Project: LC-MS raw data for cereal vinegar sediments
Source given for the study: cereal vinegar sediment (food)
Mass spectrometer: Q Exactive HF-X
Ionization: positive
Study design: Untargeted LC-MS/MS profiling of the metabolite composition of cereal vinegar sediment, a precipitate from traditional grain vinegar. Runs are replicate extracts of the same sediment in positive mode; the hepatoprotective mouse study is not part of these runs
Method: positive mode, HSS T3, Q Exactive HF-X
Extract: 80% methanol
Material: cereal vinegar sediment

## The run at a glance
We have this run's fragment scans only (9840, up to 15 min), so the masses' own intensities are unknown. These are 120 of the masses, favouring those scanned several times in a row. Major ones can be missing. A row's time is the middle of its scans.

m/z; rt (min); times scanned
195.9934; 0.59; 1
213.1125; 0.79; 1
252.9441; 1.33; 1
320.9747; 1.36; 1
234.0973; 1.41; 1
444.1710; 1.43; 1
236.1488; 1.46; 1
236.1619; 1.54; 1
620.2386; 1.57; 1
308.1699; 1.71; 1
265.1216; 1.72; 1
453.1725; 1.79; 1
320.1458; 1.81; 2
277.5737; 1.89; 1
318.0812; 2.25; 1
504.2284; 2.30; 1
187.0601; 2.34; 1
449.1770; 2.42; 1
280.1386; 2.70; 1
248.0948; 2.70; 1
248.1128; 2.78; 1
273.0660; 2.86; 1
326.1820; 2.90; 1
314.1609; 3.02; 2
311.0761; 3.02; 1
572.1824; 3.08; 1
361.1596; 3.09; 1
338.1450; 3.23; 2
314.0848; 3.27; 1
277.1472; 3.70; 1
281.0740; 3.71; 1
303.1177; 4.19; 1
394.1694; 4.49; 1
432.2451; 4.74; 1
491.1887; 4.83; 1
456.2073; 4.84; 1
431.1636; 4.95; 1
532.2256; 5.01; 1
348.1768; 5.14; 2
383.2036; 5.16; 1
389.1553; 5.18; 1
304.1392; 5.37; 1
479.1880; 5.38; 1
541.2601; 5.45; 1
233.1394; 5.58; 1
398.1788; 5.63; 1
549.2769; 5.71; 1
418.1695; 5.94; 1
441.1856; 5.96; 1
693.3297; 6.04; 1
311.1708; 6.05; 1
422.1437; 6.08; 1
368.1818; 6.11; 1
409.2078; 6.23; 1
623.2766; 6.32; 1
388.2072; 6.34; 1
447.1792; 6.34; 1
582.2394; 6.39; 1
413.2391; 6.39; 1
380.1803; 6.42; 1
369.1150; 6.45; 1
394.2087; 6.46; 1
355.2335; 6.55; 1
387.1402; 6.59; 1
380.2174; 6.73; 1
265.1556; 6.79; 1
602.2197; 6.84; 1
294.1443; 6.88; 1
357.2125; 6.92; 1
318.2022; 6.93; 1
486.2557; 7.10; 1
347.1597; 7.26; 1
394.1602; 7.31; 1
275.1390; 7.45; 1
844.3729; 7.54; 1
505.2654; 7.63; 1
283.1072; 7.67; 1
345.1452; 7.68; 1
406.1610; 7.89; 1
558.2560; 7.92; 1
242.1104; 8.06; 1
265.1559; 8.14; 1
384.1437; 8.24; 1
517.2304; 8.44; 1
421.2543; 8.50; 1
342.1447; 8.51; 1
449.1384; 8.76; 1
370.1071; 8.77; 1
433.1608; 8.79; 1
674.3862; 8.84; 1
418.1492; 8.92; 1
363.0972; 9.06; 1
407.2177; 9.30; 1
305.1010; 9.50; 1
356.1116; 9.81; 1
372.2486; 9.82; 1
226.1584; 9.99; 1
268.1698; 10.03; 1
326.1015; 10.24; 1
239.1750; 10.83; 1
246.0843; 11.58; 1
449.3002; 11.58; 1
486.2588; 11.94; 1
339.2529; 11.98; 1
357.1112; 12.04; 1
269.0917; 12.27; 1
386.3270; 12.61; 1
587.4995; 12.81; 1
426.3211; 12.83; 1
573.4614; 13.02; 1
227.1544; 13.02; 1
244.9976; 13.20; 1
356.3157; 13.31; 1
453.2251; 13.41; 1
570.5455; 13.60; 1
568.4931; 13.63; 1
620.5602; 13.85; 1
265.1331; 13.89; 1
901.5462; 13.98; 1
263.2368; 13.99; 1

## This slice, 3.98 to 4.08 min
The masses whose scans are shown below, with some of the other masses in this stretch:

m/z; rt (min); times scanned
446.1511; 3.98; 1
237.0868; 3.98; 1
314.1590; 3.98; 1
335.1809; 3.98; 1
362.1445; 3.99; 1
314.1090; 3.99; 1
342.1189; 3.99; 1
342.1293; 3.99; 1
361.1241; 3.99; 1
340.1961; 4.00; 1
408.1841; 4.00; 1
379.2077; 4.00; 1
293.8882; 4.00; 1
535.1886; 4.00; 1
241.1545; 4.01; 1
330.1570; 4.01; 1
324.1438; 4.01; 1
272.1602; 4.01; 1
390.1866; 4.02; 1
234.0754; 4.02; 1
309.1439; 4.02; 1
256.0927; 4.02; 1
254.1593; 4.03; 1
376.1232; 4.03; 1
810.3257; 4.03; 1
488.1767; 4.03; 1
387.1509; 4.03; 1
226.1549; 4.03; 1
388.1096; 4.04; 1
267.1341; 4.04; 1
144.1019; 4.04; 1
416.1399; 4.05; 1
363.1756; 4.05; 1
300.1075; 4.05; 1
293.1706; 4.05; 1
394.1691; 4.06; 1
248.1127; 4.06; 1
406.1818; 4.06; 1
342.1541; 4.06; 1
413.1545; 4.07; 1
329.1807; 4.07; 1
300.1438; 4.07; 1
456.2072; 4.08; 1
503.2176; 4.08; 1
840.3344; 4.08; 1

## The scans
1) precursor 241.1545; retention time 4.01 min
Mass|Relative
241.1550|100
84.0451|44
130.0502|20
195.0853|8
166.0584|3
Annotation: Small ions: 130.0502 C5H8NO3+, 84.0451 C4H6NO+. Commonly read as 84.0451 (glutamate or glutamine fragment), though other structures fit.

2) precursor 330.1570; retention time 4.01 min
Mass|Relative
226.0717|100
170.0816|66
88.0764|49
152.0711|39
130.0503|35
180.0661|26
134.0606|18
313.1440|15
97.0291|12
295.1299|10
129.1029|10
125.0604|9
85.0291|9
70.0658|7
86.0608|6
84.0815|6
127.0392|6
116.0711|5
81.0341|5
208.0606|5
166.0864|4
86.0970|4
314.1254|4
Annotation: Small ions: 170.0816 C8H12NO3+, 152.0711 C8H10NO2+, 130.0503 C5H8NO3+, 129.1029 C6H13N2O+, 127.0392 C6H7O3+, 125.0604 C7H9O2+, 116.0711 C5H10NO2+, 97.0291 C5H5O2+, 88.0764 C4H10NO+, 86.0608 C4H8NO+, 85.0291 C4H5O2+, 84.0815 C5H10N+, 81.0341 C5H5O+, 70.0658 C4H8N+.

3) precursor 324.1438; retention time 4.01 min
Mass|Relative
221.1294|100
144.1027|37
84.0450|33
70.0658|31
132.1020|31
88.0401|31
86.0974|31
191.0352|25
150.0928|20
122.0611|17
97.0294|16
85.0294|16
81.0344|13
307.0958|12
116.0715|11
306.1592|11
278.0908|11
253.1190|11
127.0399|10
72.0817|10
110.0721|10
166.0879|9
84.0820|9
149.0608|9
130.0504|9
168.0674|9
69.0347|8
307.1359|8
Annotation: Small ions: 144.1027 C7H14NO2+, 130.0504 C5H8NO3+, 127.0399 C6H7O3+, 122.0611 C7H8NO+, 116.0715 C5H10NO2+, 110.0721 C5H8N3+, 97.0294 C5H5O2+, 88.0401 C3H6NO2+, 86.0974 C5H12N+, 84.0450 C4H6NO+, 81.0344 C5H5O+, 70.0658 C4H8N+. Commonly read as 86.0974 (leucine or isoleucine immonium), 84.0450 (glutamate or glutamine fragment), 70.0658 (proline immonium), though other structures fit.

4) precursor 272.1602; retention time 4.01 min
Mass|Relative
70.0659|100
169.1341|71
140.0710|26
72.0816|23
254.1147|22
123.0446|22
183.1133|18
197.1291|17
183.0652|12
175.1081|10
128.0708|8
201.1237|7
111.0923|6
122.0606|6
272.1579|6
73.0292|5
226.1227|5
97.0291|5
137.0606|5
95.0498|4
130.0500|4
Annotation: Tentative composition C12H22N3O4+. This ion alone may not settle the call.
Peaks:
70.0659 C4H8N+
72.0816 C4H10N+
73.0292 C3H5O2+
95.0498 C6H7O+
97.0291 C5H5O2+
111.0923 C6H11N2+
122.0606 C7H8NO+
123.0446 C7H7O2+
128.0708 C6H10NO2+
130.0500 C5H8NO3+
137.0606 C8H9O2+
140.0710 C7H10NO2+
169.1341 C9H17N2O+
175.1081 C7H15N2O3+
183.0652 C9H11O4+
183.1133 C9H15N2O2+
197.1291 C10H17N2O2+
201.1237 C9H17N2O3+

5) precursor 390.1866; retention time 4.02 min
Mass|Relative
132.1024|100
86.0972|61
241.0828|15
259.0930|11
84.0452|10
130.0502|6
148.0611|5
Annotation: Ion formula C16H28N3O8+; adduct and structure open.
Peaks:
84.0452 C4H6NO+
86.0972 C5H12N+
130.0502 C5H8NO3+
132.1024 C6H14NO2+
148.0611 C5H10NO4+
241.0828 C10H13N2O5+
259.0930 C10H15N2O6+

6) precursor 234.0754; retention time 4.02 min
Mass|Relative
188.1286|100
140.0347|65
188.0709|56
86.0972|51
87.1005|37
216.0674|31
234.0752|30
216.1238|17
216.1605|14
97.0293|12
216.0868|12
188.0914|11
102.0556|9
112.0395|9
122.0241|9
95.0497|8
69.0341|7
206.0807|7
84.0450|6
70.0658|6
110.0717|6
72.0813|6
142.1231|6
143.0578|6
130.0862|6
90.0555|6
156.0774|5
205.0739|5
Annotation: Ion formula C12H12NO4+; adduct and structure open.

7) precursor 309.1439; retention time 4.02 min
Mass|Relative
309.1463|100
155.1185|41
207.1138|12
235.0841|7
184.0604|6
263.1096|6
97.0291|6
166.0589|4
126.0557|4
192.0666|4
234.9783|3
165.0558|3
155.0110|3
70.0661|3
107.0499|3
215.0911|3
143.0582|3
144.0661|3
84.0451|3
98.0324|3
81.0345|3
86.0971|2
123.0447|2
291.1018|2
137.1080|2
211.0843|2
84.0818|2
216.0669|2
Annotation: Small ions: 155.1185 C8H15N2O+, 144.0661 C6H10NO3+, 137.1080 C8H13N2+, 126.0557 C6H8NO2+, 123.0447 C7H7O2+, 107.0499 C7H7O+, 97.0291 C5H5O2+, 86.0971 C5H12N+, 84.0451 C4H6NO+. Formula candidates: C15H21N2O5+ 0.49.

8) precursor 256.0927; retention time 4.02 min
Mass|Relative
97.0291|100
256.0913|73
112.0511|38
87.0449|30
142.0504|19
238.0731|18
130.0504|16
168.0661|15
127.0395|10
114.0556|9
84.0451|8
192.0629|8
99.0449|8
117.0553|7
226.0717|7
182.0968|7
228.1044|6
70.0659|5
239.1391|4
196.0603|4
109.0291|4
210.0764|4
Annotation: Formula candidates: C10H14N3O5+ 0.69. If C10H14N3O5+: fragment formulas: 192.0629 C5H10N3O5+, 168.0661 C8H10NO3+, 142.0504 C6H8NO3+, 130.0504 C5H8NO3+, 127.0395 C6H7O3+, 117.0553 C5H9O3+, 112.0511 C4H6N3O+, 109.0291 C6H5O2+, 99.0449 C5H7O2+, 97.0291 C5H5O2+, 87.0449 C4H7O2+, 84.0451 C4H6NO+, 70.0659 C4H8N+.

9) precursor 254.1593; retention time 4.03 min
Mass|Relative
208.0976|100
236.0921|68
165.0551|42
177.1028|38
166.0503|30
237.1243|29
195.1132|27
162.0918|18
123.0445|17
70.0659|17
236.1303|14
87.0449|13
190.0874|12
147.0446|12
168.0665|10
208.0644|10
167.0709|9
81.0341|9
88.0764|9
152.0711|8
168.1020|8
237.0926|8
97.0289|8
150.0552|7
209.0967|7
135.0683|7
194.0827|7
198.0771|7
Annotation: Small ions: 88.0764 C4H10NO+, 81.0341 C5H5O+, 70.0659 C4H8N+. Commonly read as 70.0659 (proline immonium), though other structures fit.

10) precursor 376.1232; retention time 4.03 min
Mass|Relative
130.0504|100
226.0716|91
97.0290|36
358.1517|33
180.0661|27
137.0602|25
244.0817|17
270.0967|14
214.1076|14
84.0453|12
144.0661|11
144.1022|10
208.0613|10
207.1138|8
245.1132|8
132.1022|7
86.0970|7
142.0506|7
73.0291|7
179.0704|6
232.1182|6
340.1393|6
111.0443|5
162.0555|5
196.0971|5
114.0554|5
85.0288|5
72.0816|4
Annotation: Precursor loses C5H8O4 to 244.0817. Small ions: 144.1022 C7H14NO2+, 144.0661 C6H10NO3+, 142.0506 C6H8NO3+, 132.1022 C6H14NO2+, 130.0504 C5H8NO3+, 97.0290 C5H5O2+, 86.0970 C5H12N+, 84.0453 C4H6NO+, 73.0291 C3H5O2+.

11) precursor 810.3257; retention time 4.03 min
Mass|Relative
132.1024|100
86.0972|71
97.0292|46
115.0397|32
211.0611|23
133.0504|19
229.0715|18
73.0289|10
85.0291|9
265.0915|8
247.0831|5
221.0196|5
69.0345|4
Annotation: Small ions: 133.0504 C5H9O4+, 132.1024 C6H14NO2+, 115.0397 C5H7O3+, 97.0292 C5H5O2+, 86.0972 C5H12N+, 85.0291 C4H5O2+, 73.0289 C3H5O2+. Commonly read as 86.0972 (leucine or isoleucine immonium), though other structures fit.

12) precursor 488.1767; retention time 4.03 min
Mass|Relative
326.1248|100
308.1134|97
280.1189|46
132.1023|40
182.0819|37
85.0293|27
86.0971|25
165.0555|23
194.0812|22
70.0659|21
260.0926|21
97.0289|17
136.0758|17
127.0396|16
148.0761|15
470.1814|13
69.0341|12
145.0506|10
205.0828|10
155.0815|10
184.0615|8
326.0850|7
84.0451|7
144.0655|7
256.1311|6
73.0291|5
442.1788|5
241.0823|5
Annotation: Ion formula C21H30NO12+; adduct and structure open.
Peaks:
69.0341 C4H5O+
70.0659 C4H8N+
73.0291 C3H5O2+
84.0451 C4H6NO+
85.0293 C4H5O2+
86.0971 C5H12N+
97.0289 C5H5O2+
127.0396 C6H7O3+
132.1023 C6H14NO2+
136.0758 C8H10NO+
144.0655 C6H10NO3+
145.0506 C6H9O4+
148.0761 C9H10NO+
165.0555 C9H9O3+
182.0819 C9H12NO3+
184.0615 C8H10NO4+
194.0812 C10H12NO3+
260.0926 C14H14NO4+
280.1189 C14H18NO5+
308.1134 C15H18NO6+
326.1248 C15H20NO7+

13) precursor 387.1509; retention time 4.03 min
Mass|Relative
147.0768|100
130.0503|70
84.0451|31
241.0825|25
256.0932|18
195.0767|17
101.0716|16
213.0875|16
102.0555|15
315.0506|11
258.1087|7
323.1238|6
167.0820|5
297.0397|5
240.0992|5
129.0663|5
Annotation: Ion formula C15H23N4O8+; adduct and structure open.
Chance of each structure:
Glu-Glu-Gln, NC(=O)CCC(NC(=O)C(CCC(=O)O)NC(=O)C(N)CCC(=O)O)C(=O)O as [M+H-H2O]+: 0.20
NC(=O)CCC(NC(=O)C(CCC(=O)O)NC(=O)C1CCC(=O)N1)C(=O)O as [M+H]+ (in silico): 0.09
something else: 0.71
Peaks:
84.0451 C4H6NO+
101.0716 C4H9N2O+
102.0555 C4H8NO2+
129.0663 C5H9N2O2+
130.0503 C5H8NO3+
147.0768 C5H11N2O3+
167.0820 C8H11N2O2+
195.0767 C9H11N2O3+
213.0875 C9H13N2O4+
240.0992 C10H14N3O4+
241.0825 C10H13N2O5+
256.0932 C10H14N3O5+
258.1087 C10H16N3O5+

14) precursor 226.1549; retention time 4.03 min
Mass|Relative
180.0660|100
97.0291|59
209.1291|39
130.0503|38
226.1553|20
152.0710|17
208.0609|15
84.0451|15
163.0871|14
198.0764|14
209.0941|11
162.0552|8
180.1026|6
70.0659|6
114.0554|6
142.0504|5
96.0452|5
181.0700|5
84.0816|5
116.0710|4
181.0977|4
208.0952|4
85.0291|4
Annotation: Tentative composition C11H20N3O2+. This ion alone may not settle the call.

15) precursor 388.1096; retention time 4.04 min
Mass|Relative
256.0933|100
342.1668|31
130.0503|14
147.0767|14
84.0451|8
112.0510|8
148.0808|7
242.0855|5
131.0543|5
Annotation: Small ions: 147.0767 C5H11N2O3+, 130.0503 C5H8NO3+, 112.0510 C4H6N3O+, 84.0451 C4H6NO+.

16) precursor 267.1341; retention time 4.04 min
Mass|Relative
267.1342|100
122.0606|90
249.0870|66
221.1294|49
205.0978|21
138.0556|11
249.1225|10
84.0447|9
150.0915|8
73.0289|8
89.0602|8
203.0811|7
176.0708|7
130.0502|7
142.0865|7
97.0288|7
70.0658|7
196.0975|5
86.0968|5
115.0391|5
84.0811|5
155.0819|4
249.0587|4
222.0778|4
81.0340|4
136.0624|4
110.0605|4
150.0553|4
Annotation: Ion formula C13H19N2O4+; adduct and structure open.
Peaks:
70.0658 C4H8N+
73.0289 C3H5O2+
81.0340 C5H5O+
84.0447 C4H6NO+
84.0811 C5H10N+
86.0968 C5H12N+
89.0602 C4H9O2+
97.0288 C5H5O2+
110.0605 C6H8NO+
115.0391 C5H7O3+
122.0606 C7H8NO+
130.0502 C5H8NO3+
138.0556 C7H8NO2+
142.0865 C7H12NO2+
150.0553 C8H8NO2+
150.0915 C9H12NO+
155.0819 C7H11N2O2+
176.0708 C10H10NO2+
196.0975 C10H14NO3+
205.0978 C11H13N2O2+
221.1294 C12H17N2O2+
222.0778 C11H12NO4+
267.1342 C13H19N2O4+ precursor

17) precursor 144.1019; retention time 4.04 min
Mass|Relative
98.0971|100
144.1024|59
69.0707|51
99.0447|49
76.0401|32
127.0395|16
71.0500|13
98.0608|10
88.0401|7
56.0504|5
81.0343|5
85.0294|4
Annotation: Ion formula C7H14NO2+; adduct and structure open.
Peaks:
56.0504 C3H6N+
69.0707 C5H9+
71.0500 C4H7O+
76.0401 C2H6NO2+
81.0343 C5H5O+
85.0294 C4H5O2+
88.0401 C3H6NO2+
98.0608 C5H8NO+
98.0971 C6H12N+
99.0447 C5H7O2+
144.1024 C7H14NO2+ precursor

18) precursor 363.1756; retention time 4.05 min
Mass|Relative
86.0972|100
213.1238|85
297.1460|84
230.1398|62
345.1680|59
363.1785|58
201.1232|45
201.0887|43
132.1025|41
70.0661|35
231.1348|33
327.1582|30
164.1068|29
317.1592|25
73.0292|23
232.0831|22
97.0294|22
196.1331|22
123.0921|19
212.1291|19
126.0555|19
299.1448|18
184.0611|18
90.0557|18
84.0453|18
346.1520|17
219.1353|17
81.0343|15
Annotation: Likely formula C15H26N2O8 ([M+H]+, ion C15H27N2O8+).
Peaks:
70.0661 C4H8N+
73.0292 C3H5O2+
81.0343 C5H5O+
84.0453 C4H6NO+
86.0972 C5H12N+
90.0557 C3H8NO2+
97.0294 C5H5O2+
123.0921 C7H11N2+
126.0555 C6H8NO2+
132.1025 C6H14NO2+
164.1068 C10H14NO+
184.0611 C8H10NO4+
201.0887 C8H13N2O4+
212.1291 C11H18NO3+
213.1238 C10H17N2O3+
219.1353 C9H19N2O4+
230.1398 C11H20NO4+
231.1348 C10H19N2O4+
232.0831 C9H14NO6+
297.1460 C14H21N2O5+
345.1680 C15H25N2O7+
346.1520 C15H24NO8+
363.1785 C15H27N2O8+ precursor

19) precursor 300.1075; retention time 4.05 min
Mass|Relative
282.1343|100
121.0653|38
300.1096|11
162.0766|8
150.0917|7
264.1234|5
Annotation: Ion formula C13H18NO7+; adduct and structure open. This ion alone may not settle the call. Much of the strong signal is not assigned to this ion.

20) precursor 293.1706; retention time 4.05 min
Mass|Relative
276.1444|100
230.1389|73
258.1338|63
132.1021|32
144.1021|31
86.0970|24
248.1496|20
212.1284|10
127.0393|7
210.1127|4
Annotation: Ion formula C12H25N2O6+; adduct and structure open. Class: Carboxylic acids and derivatives.
Peaks:
86.0970 C5H12N+
127.0393 C6H7O3+
132.1021 C6H14NO2+
144.1021 C7H14NO2+
210.1127 C11H16NO3+
212.1284 C11H18NO3+
230.1389 C11H20NO4+
248.1496 C11H22NO5+

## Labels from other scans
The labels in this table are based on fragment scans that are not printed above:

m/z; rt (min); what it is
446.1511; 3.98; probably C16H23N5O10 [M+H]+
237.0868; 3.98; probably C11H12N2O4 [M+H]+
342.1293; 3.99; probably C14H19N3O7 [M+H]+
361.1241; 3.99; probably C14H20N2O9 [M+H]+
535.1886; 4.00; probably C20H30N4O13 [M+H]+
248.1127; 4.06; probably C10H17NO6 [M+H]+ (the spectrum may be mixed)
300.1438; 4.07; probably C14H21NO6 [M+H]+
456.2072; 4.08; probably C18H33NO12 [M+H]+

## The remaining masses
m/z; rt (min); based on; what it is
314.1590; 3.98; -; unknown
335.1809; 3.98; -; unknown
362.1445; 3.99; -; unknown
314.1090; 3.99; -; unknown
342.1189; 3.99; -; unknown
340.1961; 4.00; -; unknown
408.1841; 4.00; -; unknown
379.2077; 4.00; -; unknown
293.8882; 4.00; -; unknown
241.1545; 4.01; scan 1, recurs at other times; unknown (perhaps background, or a peak's tail)
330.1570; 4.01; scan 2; unknown
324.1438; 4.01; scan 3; unknown
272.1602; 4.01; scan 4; tentatively C12H22N3O4+
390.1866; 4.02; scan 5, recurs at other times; C16H28N3O8+ (perhaps background, or a peak's tail)
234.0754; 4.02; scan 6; probably C12H12NO4+
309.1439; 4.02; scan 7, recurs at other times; unknown (perhaps background, or a peak's tail)
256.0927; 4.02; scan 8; unknown
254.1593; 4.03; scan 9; unknown
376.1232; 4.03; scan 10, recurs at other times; unknown (perhaps background, or a peak's tail)
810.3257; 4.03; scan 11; unknown
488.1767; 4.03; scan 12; C21H30NO12+
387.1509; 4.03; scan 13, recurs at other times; C15H23N4O8+ (perhaps background, or a peak's tail)
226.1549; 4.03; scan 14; tentatively C11H20N3O2+
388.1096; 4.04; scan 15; unknown
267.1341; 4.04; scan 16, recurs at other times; C13H19N2O4+ (perhaps background, or a peak's tail)
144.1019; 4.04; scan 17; C7H14NO2+
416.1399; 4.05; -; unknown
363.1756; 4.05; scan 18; probably C15H26N2O8 [M+H]+
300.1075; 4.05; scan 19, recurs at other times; probably C13H18NO7+ (the spectrum may be mixed) (perhaps background, or a peak's tail)
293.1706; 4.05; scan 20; C12H25N2O6+
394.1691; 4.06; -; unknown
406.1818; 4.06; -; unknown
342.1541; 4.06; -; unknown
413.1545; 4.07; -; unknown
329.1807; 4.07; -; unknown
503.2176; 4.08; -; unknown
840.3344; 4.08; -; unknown